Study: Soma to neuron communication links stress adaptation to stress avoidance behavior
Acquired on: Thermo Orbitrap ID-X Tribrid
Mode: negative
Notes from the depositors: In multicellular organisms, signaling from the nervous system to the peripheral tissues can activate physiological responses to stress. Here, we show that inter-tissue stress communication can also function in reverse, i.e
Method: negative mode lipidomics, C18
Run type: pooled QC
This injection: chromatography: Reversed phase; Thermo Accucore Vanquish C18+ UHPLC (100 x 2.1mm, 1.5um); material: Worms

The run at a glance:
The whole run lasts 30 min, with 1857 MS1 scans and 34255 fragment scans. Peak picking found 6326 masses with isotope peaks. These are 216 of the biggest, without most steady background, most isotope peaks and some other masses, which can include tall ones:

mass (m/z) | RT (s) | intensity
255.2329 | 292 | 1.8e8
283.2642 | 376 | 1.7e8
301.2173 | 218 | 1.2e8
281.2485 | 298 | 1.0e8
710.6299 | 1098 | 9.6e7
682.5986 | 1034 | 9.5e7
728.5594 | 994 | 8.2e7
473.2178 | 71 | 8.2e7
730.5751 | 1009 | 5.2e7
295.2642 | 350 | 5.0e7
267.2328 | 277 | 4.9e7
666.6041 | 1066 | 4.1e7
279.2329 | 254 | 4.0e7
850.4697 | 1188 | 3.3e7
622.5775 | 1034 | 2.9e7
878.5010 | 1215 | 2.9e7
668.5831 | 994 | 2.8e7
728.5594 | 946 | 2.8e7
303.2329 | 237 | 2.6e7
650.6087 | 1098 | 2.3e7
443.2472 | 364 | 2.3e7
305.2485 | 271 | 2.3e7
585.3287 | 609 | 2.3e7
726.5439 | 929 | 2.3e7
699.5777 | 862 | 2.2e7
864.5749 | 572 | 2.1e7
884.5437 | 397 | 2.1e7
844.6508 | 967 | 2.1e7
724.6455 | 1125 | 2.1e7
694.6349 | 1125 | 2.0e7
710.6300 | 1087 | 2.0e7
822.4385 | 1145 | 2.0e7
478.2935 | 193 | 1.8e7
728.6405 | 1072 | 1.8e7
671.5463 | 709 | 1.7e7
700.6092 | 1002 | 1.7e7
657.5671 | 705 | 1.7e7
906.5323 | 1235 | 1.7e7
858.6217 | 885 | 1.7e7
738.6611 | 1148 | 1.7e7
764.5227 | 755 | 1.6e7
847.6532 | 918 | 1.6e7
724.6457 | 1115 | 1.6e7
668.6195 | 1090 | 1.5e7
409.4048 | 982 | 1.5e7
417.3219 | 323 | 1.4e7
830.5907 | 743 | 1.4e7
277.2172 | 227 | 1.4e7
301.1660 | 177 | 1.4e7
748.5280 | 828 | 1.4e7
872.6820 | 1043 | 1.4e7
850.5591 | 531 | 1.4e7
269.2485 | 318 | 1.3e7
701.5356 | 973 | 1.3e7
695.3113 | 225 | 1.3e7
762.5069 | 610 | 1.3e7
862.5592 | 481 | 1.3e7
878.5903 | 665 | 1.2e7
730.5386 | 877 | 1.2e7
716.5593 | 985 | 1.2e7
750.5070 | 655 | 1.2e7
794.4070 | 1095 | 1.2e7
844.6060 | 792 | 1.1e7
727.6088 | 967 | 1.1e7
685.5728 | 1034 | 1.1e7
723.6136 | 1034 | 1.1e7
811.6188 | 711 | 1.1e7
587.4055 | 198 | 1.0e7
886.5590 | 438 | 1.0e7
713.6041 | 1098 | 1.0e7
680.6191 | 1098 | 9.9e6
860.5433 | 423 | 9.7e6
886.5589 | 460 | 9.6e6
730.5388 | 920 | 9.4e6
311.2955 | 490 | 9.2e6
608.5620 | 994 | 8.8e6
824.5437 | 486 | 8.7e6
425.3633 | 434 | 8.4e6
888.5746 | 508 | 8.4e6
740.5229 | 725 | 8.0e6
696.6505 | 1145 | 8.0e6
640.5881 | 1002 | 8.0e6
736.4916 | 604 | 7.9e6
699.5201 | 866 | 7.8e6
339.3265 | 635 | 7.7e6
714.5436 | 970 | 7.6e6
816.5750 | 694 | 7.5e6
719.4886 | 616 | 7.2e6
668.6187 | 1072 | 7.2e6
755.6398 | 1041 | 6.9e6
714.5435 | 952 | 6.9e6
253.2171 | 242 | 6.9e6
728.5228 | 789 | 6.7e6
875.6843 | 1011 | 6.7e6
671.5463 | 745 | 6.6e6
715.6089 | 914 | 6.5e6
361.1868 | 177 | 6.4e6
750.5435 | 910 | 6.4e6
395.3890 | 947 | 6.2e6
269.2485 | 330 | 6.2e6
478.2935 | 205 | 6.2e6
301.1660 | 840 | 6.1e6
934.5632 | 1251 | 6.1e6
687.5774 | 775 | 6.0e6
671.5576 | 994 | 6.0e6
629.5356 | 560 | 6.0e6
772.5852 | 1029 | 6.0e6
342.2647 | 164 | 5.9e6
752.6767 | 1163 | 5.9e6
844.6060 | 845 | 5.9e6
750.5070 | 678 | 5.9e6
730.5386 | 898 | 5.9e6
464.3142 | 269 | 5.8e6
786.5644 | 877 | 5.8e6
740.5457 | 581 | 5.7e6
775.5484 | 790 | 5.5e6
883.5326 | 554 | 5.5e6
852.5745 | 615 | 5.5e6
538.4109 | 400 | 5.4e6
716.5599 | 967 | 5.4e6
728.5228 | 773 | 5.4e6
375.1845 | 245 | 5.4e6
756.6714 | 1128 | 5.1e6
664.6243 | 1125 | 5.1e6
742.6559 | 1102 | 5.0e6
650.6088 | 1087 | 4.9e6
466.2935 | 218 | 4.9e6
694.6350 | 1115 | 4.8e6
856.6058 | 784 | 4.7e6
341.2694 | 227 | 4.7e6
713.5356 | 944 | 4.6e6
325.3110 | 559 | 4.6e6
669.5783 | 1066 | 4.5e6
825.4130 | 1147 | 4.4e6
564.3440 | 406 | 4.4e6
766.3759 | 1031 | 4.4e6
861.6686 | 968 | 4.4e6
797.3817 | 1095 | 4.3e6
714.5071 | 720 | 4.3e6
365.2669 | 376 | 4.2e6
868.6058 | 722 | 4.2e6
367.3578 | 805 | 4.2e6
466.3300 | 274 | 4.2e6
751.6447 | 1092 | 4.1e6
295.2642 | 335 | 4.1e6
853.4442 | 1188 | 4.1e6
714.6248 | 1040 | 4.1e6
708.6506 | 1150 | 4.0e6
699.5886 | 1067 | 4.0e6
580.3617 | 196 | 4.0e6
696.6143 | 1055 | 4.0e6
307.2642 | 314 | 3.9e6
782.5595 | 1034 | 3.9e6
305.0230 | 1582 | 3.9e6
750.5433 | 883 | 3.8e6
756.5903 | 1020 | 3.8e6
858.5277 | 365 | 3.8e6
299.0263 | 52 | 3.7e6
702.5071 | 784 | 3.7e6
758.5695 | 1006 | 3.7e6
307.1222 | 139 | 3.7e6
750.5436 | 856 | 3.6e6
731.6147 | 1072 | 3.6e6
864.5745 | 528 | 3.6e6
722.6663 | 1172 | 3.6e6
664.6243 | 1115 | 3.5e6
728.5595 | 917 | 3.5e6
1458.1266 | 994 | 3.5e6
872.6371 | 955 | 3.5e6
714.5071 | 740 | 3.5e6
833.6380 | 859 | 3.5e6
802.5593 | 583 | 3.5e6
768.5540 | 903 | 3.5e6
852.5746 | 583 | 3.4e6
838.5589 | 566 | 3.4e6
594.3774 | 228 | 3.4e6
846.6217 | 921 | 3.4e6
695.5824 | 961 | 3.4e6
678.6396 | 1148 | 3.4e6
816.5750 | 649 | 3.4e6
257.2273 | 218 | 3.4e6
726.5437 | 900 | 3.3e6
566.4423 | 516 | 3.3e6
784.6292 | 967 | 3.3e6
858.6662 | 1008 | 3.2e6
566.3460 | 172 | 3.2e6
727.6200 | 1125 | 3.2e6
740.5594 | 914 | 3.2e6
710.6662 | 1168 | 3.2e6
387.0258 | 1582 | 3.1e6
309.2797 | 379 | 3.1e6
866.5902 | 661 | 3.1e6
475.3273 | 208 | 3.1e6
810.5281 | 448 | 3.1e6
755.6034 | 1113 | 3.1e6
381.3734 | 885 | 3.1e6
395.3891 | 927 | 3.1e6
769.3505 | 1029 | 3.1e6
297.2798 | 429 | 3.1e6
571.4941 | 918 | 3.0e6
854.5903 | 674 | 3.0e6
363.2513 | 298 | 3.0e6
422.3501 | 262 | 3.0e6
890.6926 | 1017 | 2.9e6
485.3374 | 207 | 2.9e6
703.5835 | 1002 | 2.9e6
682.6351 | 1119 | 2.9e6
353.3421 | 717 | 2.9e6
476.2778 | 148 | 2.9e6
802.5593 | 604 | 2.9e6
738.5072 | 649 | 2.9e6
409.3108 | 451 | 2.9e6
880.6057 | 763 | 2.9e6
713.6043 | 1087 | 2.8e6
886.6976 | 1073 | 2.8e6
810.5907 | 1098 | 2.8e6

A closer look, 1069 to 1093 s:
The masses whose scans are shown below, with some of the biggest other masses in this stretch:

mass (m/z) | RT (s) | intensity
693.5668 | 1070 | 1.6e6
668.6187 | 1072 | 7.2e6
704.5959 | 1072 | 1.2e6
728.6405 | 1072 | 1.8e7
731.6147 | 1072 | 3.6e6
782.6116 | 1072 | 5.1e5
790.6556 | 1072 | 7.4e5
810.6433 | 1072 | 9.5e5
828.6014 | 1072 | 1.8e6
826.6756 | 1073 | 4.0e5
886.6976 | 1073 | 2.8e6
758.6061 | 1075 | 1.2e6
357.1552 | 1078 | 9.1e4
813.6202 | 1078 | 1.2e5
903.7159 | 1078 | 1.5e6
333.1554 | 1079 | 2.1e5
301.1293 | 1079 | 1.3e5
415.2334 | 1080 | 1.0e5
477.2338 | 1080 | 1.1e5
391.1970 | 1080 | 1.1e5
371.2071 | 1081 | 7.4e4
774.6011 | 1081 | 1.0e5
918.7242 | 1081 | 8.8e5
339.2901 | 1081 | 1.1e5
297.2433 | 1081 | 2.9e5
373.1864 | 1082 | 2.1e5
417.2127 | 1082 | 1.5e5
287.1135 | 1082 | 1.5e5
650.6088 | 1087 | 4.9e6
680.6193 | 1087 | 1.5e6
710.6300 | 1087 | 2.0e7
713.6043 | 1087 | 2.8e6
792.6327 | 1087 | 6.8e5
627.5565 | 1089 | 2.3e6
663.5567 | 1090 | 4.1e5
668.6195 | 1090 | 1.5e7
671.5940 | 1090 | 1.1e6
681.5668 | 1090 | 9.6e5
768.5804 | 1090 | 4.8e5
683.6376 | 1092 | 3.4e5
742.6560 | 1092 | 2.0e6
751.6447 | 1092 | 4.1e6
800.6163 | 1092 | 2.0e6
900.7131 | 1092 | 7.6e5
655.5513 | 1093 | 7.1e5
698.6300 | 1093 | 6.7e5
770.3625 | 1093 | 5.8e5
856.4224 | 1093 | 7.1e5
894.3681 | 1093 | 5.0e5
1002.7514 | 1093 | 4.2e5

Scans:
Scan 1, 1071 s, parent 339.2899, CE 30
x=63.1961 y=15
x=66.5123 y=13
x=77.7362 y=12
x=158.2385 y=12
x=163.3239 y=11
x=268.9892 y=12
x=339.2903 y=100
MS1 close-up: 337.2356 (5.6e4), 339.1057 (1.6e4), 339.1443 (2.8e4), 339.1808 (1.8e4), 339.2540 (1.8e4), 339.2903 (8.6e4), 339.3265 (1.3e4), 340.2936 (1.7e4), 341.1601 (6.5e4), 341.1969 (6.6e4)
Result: Best ion formula, uncertain: C21H39O3-. This scan alone may not settle the call. The spectrum may be mixed.

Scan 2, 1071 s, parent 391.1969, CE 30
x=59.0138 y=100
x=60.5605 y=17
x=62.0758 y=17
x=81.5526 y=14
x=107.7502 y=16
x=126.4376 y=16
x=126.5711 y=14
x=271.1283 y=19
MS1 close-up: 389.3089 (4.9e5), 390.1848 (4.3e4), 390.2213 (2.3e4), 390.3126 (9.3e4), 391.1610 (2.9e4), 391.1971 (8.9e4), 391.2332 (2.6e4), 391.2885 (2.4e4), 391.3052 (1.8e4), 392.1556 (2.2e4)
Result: Best ion formula, uncertain: C18H31O9-. Much of the strong signal is not assigned to this ion. The spectrum may be mixed.

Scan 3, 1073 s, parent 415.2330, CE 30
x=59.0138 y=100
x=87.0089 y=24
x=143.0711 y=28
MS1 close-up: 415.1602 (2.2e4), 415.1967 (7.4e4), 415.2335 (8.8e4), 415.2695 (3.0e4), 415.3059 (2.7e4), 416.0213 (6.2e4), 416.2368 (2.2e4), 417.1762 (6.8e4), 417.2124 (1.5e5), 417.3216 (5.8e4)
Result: Composition C21H35O8-; not identified further. Confidence 0.98.
Peak formulas, by exact mass:
59.0138 C2H3O2-
87.0089 C3H3O3-
143.0711 C7H11O3-

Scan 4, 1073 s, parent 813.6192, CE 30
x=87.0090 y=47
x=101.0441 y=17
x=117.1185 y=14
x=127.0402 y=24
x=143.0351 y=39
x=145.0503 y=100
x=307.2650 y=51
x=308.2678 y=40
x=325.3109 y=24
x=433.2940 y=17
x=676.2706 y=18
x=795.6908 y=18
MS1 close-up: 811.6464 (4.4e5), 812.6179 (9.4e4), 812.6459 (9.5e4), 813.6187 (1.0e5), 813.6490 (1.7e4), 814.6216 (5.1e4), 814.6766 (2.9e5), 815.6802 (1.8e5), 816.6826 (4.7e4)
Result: Best ion formula, uncertain: C46H87NO8P-.

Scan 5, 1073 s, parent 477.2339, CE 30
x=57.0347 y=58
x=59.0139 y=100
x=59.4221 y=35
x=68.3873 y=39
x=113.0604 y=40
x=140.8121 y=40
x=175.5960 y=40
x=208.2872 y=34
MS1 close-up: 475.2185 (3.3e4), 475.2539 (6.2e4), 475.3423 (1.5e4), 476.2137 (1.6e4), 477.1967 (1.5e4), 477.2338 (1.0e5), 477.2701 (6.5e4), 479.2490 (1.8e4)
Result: Best ion formula, uncertain: C22H37O11-. This scan alone may not settle the call. Confidence 0.71.
Peak formulas, by exact mass:
57.0347 C3H5O-
59.0139 C2H3O2-
113.0604 C6H9O2-

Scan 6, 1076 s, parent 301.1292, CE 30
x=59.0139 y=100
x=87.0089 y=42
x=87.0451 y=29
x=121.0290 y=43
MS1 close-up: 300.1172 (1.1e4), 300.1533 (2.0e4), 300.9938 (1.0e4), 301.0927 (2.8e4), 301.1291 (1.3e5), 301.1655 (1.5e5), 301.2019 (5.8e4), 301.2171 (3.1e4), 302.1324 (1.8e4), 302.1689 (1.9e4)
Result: Composition C14H21O7-; not identified further. Confidence 0.95.
Peak formulas, by exact mass:
59.0139 C2H3O2-
87.0089 C3H3O3-
87.0451 C4H7O2-
121.0290 C7H5O2-

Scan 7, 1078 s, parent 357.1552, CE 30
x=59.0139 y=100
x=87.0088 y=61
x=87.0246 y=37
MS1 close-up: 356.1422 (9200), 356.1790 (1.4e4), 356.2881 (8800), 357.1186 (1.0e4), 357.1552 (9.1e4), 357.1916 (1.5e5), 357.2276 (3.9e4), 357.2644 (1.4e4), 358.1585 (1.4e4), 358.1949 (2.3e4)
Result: Composition C17H25O8-; not identified further. Confidence 0.92.
Peak formulas, by exact mass:
59.0139 C2H3O2-
87.0088 C3H3O3-

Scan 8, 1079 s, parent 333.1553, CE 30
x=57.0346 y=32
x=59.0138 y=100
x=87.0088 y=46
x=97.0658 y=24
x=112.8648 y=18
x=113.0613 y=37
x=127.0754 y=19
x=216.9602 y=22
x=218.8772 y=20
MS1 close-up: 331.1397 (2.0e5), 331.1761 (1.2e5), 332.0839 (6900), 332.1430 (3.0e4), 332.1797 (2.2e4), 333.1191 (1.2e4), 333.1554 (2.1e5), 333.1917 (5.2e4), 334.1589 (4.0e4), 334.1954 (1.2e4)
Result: Composition C15H25O8-; not identified further. Confidence 0.98.
Peak formulas, by exact mass:
57.0346 C3H5O-
59.0138 C2H3O2-
87.0088 C3H3O3-
97.0658 C6H9O-
113.0613 C6H9O2-

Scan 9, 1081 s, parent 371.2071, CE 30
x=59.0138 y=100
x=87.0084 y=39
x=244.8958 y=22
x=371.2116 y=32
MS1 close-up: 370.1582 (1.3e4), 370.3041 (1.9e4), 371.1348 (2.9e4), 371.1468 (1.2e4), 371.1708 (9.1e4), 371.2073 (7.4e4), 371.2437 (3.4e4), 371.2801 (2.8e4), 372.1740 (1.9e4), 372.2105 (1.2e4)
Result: Composition C19H31O7-; not identified further. Confidence 0.96.
Peak formulas, by exact mass:
59.0138 C2H3O2-
87.0084 C3H3O3-
371.2116 C19H31O7- (precursor)

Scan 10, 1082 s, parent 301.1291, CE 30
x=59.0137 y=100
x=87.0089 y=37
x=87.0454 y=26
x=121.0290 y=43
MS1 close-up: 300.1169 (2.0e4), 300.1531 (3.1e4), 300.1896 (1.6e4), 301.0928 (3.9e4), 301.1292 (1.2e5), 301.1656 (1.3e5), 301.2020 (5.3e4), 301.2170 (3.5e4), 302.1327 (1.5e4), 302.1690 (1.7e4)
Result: Composition C14H21O7-; not identified further. Confidence 0.95.
Peak formulas, by exact mass:
59.0137 C2H3O2-
87.0089 C3H3O3-
87.0454 C4H7O2-
121.0290 C7H5O2-

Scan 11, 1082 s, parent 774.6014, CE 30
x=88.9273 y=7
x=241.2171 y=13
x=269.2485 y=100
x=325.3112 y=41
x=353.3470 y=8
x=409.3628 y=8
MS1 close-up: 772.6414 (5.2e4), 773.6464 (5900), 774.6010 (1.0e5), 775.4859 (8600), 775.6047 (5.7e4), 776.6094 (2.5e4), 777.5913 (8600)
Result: C43H85NO8P-; most likely C43H86NO8P as [M-H]-. No structure assigned. Confidence 0.94. Class: Glycerophospholipids.
Peak formulas, by exact mass:
241.2171 C15H29O2-
269.2485 C17H33O2-
325.3112 C21H41O2-

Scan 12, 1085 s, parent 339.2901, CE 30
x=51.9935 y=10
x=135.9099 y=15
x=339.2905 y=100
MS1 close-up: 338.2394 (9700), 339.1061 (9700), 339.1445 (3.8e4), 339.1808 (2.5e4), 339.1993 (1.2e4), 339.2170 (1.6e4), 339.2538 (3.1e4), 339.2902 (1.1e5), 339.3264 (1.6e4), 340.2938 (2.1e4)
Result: Best ion formula, uncertain: C21H39O3-. This scan alone may not settle the call. The spectrum may be mixed.

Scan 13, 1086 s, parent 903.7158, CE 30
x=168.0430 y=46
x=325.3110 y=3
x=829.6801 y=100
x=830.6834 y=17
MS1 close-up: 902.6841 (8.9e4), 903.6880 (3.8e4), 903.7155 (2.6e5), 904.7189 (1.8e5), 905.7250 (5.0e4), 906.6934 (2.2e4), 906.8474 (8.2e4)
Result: Tentatively the lipid SM 43:1;O3 (C48H97N2O7P, [M+CH3COO]-). Confidence 0.67.
Peak formulas, by exact mass:
168.0430 C4H11NO4P-
829.6801 C47H94N2O7P-

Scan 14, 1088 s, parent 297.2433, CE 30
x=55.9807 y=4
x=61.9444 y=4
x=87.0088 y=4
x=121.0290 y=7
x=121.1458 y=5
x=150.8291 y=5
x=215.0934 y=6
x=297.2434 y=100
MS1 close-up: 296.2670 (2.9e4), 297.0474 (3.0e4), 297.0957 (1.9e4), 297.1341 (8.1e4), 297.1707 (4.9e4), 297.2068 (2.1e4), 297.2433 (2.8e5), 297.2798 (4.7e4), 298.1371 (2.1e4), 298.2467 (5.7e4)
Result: Best ion formula, uncertain: C18H33O3-.

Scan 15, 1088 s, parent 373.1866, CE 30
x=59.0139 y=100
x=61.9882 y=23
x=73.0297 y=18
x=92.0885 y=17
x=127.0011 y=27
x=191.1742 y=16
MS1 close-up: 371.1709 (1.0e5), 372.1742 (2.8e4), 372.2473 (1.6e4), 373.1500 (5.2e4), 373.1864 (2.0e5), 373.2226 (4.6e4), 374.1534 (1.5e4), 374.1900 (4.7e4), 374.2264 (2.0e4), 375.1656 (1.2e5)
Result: Best ion formula, uncertain: C18H29O8-. This scan alone may not settle the call. Confidence 0.88.
Peak formulas, by exact mass:
59.0139 C2H3O2-
73.0297 C3H5O2-

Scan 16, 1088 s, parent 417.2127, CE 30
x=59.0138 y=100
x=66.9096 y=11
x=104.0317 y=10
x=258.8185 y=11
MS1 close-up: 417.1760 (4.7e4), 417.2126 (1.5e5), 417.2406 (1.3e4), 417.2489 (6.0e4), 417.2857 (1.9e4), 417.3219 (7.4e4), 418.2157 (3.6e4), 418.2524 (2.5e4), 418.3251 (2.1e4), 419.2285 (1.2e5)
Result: Composition C20H33O9-; not identified further. This scan alone may not settle the call. Confidence 0.95. The spectrum may be mixed.
Peak formulas, by exact mass:
59.0138 C2H3O2-

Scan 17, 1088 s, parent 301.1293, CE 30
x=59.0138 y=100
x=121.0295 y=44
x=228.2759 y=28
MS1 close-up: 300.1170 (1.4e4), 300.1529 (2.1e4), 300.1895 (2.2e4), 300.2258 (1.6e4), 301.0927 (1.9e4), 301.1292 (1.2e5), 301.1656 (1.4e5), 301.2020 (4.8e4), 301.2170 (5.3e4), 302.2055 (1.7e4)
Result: Composition C14H21O7-; not identified further. This scan alone may not settle the call. Confidence 0.94. The spectrum may be mixed.
Peak formulas, by exact mass:
59.0138 C2H3O2-
121.0295 C7H5O2-

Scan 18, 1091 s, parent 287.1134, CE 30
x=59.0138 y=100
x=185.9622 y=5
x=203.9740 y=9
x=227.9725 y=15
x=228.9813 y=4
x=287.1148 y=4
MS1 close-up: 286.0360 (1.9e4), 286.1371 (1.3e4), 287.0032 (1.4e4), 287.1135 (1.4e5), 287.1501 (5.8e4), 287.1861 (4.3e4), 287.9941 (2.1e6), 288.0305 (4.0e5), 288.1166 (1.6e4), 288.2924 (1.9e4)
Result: Best ion formula, uncertain: C13H19O7-. Confidence 0.56.
Peak formulas, by exact mass:
59.0138 C2H3O2-
287.1148 C13H19O7- (precursor)

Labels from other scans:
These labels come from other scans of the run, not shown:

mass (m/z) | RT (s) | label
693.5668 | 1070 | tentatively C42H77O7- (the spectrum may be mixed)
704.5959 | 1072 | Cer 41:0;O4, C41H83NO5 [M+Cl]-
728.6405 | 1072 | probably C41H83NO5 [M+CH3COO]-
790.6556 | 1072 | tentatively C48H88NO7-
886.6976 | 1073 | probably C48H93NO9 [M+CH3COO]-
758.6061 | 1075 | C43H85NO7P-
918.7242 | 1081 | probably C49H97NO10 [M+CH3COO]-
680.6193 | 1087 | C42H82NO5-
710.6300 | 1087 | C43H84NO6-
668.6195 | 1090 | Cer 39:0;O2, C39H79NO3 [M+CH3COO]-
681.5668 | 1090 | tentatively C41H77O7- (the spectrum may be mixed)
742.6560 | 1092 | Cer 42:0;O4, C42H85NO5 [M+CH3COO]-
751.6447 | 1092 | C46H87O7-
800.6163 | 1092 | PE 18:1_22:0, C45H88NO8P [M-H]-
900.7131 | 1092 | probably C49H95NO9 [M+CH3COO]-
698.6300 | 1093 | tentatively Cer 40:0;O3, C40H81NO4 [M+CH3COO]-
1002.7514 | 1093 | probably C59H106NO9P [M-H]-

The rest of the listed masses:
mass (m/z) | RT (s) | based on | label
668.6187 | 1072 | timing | probably [M-H]- of the molecule that gives 704.5959 (Cer 41:0;O4)
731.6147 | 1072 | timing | probably [M+NO3]- of the molecule that gives 704.5959 (Cer 41:0;O4)
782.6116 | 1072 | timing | probably [M+CF3COO]- of the molecule that gives 704.5959 (Cer 41:0;O4)
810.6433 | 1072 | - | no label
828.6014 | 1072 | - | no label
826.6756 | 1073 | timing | probably [M-H]- of the molecule that gives 886.6976 (C48H93NO9)
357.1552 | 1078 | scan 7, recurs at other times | C17H25O8- (perhaps background, or a peak's tail)
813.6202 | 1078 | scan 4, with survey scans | probably an isotope peak of 812.6167
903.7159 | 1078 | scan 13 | tentatively SM 43:1;O3, C48H97N2O7P [M+CH3COO]-
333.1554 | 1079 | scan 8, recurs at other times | C15H25O8- (perhaps background, or a peak's tail)
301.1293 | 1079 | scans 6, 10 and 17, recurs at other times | C14H21O7- (perhaps background, or a peak's tail)
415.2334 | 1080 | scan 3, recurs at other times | C21H35O8- (perhaps background, or a peak's tail)
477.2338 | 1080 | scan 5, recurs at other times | tentatively C22H37O11- (perhaps background, or a peak's tail)
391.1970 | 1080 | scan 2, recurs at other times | tentatively C18H31O9- (the spectrum may be mixed) (perhaps background, or a peak's tail)
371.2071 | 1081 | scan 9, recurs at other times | C19H31O7- (perhaps background, or a peak's tail)
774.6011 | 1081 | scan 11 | probably C43H86NO8P [M-H]-
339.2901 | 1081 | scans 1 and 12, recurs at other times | tentatively C21H39O3- (the spectrum may be mixed) (perhaps background, or a peak's tail)
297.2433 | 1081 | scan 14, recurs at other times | tentatively C18H33O3- (perhaps background, or a peak's tail)
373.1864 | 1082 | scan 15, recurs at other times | tentatively C18H29O8- (perhaps background, or a peak's tail)
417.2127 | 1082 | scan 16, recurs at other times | probably C20H33O9- (the spectrum may be mixed) (perhaps background, or a peak's tail)
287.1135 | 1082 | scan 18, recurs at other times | tentatively C13H19O7- (perhaps background, or a peak's tail)
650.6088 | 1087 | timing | probably [M-H]- of the molecule that gives 710.6300 (C41H81NO4)
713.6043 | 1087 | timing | probably [M+NO3]- of the molecule that gives 710.6300 (C41H81NO4)
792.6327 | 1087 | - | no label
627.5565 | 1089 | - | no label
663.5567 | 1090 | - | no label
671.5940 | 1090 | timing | probably [M+NO3]- of the molecule that gives 668.6195 (Cer 39:0;O2)
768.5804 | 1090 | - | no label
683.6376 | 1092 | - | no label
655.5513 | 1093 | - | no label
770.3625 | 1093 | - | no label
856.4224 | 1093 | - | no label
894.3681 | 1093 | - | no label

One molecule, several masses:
- At 1072 s, 4 masses probably come from one molecule, Cer 41:0;O4 (C41H83NO5): 704.5959 [M+Cl]-, 668.6187 [M-H]-, 731.6147 [M+NO3]- and 782.6116 [M+CF3COO]-.
- At 1073 s, 2 masses probably come from one molecule, C48H93NO9: 886.6976 [M+CH3COO]- and 826.6756 [M-H]-.
- At 1087 s, 3 masses probably come from one molecule, C41H81NO4: 710.6300 [M+CH3COO]-, 650.6088 [M-H]- and 713.6043 [M+NO3]-.
- At 1090 s, 2 masses probably come from one molecule, Cer 39:0;O2 (C39H79NO3): 668.6195 [M+CH3COO]- and 671.5940 [M+NO3]-.